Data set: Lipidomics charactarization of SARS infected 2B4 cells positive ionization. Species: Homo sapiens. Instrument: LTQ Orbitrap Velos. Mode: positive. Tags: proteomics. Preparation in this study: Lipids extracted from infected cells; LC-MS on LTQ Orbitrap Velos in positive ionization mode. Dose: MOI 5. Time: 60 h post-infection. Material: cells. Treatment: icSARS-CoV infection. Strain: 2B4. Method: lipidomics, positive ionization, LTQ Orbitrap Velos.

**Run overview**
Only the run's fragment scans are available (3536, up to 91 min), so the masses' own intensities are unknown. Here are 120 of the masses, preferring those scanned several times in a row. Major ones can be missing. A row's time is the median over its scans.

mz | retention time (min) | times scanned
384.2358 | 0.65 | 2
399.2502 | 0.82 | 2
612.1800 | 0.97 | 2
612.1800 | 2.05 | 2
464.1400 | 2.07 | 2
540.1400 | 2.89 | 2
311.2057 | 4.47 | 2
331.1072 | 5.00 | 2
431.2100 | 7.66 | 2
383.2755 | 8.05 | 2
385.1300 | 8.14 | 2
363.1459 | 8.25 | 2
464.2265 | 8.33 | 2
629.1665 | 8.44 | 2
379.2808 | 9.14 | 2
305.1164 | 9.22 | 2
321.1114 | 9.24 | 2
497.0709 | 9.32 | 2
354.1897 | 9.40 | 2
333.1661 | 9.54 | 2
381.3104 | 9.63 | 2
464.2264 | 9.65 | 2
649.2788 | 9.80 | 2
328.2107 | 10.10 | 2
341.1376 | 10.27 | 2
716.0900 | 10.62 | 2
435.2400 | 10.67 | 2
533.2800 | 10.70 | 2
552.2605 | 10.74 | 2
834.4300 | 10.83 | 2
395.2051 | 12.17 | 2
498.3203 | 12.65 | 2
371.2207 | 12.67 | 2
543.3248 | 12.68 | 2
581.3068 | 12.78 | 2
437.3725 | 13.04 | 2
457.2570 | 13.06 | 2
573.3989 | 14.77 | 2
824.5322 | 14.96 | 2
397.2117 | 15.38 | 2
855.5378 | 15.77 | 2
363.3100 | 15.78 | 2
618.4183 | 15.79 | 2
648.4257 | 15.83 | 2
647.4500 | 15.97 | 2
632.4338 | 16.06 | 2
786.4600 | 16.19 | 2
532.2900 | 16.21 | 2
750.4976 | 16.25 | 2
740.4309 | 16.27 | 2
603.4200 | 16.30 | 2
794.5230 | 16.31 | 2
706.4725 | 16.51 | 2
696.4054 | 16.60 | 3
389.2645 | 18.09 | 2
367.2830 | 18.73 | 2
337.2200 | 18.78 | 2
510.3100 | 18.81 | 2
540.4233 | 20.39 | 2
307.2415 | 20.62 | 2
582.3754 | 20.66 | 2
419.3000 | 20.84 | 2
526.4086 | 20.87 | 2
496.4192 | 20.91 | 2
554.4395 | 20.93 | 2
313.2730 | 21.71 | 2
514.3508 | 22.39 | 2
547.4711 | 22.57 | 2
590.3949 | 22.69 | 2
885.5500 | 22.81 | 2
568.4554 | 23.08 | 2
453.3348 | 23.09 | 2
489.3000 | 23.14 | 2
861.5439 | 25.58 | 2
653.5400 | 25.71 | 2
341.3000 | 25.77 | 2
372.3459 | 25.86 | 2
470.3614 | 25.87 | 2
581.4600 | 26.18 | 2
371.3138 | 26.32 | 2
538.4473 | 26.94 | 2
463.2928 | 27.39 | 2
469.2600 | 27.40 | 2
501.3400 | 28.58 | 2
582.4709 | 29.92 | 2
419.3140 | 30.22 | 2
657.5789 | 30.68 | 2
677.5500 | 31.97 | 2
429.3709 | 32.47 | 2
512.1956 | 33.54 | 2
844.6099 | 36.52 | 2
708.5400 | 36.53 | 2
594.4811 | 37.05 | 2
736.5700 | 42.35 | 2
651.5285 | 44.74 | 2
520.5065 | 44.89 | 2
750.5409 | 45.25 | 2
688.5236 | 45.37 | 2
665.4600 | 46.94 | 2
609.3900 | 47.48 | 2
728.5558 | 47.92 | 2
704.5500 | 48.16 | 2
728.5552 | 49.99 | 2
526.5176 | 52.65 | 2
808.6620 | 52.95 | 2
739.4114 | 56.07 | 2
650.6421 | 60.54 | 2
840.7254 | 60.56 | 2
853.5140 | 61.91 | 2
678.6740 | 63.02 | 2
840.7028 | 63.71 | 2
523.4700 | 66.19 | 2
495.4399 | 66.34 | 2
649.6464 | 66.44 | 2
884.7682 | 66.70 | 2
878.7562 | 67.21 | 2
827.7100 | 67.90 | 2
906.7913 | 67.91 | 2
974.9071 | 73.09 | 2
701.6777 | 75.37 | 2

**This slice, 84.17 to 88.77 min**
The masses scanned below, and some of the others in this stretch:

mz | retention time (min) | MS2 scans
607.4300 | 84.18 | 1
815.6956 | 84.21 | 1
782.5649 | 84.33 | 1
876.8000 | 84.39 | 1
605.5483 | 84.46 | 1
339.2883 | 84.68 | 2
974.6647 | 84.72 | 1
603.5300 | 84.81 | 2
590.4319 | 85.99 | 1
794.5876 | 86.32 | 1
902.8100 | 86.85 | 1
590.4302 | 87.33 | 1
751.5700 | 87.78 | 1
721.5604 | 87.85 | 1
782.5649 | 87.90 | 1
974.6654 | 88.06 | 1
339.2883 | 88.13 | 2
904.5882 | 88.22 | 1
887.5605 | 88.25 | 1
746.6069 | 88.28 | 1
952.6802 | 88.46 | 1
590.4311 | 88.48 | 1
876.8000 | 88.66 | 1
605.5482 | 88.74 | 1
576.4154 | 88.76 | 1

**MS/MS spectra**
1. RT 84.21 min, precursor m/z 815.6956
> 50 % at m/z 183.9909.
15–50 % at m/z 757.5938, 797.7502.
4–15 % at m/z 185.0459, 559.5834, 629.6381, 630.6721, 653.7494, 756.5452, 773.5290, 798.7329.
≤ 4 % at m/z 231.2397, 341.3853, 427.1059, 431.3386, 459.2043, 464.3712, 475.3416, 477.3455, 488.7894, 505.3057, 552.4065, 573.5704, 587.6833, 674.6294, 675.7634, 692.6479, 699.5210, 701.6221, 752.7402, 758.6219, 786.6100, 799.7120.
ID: Ion formula probably C47H96N2O6P+. Estimated probability 0.59.
Fragment ions: 183.9909 C7H5O4P+•

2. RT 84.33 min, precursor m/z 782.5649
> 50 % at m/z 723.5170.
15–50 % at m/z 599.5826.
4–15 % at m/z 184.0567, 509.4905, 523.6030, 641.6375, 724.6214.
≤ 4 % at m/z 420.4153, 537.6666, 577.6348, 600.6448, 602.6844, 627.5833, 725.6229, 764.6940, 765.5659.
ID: A weak lead: PC 36:4, C44H80NO8P, [M+H]+. Estimated probability 0.60.
Fragment ions: 723.5170 C41H74NO7P+•; 509.4905 C33H65O3+

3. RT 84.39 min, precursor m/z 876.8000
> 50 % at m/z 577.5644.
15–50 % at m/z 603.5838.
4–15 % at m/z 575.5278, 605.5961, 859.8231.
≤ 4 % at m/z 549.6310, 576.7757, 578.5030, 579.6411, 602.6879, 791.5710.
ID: Ion formula probably C55H106NO6+. A better scan would help confirm this.

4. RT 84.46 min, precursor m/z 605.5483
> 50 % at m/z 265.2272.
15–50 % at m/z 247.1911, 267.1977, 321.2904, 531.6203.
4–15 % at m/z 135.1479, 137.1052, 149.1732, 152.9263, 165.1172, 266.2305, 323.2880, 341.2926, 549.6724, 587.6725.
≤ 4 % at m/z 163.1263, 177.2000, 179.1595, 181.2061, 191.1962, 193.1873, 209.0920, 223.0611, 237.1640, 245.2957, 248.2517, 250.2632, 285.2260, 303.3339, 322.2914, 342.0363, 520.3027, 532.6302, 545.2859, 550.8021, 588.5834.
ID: Ion formula C39H73O4+; adduct and structure open. A better scan would help confirm this.

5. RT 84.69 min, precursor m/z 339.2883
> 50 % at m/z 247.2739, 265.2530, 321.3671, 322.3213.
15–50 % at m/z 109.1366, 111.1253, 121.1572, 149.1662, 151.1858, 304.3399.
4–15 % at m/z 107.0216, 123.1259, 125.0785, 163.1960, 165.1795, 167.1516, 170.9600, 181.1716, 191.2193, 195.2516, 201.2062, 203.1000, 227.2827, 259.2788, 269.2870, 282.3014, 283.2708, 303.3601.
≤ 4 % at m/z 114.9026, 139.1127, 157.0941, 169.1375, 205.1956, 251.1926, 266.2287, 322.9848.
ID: Ion formula probably C21H39O3+. Some main peaks are unassigned, so the spectrum may be mixed.

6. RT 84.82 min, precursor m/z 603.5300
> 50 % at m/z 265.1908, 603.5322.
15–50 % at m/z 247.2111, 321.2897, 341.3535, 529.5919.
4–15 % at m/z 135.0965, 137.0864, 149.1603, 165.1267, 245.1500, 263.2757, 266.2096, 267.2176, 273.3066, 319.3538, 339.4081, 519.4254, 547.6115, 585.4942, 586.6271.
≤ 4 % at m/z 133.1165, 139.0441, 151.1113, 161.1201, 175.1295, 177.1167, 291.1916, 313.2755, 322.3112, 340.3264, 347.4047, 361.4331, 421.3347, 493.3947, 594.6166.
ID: Ion formula C39H71O4+; adduct and structure open. A better scan would help confirm this. Some main peaks are unassigned, so the spectrum may be mixed.

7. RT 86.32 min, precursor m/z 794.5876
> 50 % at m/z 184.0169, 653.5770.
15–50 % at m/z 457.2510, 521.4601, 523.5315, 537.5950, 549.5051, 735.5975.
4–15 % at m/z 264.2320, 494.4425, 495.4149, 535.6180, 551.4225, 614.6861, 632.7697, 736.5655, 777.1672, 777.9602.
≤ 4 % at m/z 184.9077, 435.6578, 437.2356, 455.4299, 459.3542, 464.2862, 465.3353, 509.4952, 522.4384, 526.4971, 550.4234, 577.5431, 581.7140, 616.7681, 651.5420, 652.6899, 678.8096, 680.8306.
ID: Ion formula probably C42H85NO10P+.

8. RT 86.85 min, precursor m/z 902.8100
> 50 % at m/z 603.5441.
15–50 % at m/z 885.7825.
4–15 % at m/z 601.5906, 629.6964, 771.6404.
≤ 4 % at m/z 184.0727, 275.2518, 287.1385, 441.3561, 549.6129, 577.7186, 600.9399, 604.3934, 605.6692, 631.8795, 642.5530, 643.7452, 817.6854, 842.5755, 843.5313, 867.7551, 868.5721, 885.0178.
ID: Ion formula probably C57H108NO6+. Estimated probability 0.60.
Fragment ions: 629.6964 C45H89+; 601.5906 C41H77O2+

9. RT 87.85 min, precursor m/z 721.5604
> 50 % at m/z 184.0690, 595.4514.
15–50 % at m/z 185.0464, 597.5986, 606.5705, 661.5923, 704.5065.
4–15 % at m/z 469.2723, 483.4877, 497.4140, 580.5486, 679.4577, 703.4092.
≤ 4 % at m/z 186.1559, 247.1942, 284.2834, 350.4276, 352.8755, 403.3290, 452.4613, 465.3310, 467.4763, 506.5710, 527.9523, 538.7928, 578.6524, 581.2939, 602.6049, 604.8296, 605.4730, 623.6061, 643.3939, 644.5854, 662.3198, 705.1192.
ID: Ion formula probably C42H78N2O5P+.

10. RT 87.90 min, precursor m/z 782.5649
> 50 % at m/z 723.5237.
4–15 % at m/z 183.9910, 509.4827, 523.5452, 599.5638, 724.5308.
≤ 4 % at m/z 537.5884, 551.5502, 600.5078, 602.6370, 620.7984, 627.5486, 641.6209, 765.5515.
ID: Ion formula probably C44H81NO8P+.

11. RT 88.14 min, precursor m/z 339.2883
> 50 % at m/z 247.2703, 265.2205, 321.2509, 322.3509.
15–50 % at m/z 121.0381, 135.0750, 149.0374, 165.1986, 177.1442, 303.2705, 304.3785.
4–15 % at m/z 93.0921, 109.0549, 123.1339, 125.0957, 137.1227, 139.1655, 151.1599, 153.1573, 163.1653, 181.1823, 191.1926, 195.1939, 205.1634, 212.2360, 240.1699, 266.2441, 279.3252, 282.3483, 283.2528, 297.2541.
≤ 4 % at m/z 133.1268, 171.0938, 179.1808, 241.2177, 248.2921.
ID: Ion formula probably C21H39O3+. A better scan would help confirm this. Some main peaks are unassigned, so the spectrum may be mixed.

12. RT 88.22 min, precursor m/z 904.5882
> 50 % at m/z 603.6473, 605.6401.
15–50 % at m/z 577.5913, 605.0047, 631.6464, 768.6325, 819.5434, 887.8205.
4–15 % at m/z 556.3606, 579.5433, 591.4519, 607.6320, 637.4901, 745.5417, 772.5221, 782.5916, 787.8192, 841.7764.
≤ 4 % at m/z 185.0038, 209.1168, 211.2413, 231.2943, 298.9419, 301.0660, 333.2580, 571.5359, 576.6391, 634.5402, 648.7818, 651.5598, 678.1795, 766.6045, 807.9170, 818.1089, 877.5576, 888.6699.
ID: Ion formula probably C47H87NO13P+.

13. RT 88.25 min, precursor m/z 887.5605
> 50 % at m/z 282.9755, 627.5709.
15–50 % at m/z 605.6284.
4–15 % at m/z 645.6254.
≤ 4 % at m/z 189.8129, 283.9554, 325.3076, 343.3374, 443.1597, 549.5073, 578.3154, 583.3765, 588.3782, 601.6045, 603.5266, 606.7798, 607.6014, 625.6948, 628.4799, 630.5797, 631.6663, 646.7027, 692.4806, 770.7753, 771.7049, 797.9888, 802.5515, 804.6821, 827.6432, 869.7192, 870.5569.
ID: A weak lead: PI 38:4, C47H83O13P, [M+H]+. A better scan would help confirm this. Estimated probability 0.67.
Fragment ions: 627.5709 C42H75O3+

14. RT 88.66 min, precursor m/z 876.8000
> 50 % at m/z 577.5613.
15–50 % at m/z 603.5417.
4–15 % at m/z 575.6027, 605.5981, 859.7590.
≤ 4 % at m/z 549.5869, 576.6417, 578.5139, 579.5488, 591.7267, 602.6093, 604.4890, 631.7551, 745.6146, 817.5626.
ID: Ion formula probably C55H106NO6+.

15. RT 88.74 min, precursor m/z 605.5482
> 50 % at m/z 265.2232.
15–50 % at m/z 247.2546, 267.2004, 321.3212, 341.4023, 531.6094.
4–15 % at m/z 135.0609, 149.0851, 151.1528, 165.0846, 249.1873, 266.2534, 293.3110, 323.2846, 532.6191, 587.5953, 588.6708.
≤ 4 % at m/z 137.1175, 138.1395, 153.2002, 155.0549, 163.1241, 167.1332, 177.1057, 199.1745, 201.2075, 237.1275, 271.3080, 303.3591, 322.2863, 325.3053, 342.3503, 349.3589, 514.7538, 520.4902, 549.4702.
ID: Ion formula C39H73O4+; adduct and structure open. A better scan would help confirm this.

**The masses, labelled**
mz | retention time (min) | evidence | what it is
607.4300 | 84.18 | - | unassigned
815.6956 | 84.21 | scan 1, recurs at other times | tentatively C47H96N2O6P+ (perhaps background, or a peak's tail)
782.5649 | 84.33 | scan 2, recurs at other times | tentatively PC 36:4, C44H80NO8P [M+H]+ (perhaps background, or a peak's tail)
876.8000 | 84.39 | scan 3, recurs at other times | tentatively C55H106NO6+ (perhaps background, or a peak's tail)
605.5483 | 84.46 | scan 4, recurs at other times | probably C39H73O4+ (perhaps background, or a peak's tail)
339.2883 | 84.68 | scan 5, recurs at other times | tentatively C21H39O3+ (the spectrum may be mixed) (perhaps background, or a peak's tail)
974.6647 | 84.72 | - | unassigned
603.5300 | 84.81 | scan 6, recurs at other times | probably C39H71O4+ (the spectrum may be mixed) (perhaps background, or a peak's tail)
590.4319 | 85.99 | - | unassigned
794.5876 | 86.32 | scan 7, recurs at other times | tentatively C42H85NO10P+ (perhaps background, or a peak's tail)
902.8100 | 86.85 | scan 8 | tentatively C57H108NO6+
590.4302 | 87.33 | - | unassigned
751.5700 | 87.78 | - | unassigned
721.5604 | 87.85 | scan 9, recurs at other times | tentatively C42H78N2O5P+ (perhaps background, or a peak's tail)
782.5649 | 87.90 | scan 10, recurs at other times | tentatively C44H81NO8P+ (perhaps background, or a peak's tail)
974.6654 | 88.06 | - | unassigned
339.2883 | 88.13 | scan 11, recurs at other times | tentatively C21H39O3+ (the spectrum may be mixed) (perhaps background, or a peak's tail)
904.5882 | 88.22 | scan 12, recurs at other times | tentatively C47H87NO13P+ (perhaps background, or a peak's tail)
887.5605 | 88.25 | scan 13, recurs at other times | tentatively PI 38:4, C47H83O13P [M+H]+ (perhaps background, or a peak's tail)
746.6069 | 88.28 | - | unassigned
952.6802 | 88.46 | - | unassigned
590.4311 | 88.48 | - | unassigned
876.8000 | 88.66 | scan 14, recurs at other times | tentatively C55H106NO6+ (perhaps background, or a peak's tail)
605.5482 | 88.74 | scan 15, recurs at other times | probably C39H73O4+ (perhaps background, or a peak's tail)
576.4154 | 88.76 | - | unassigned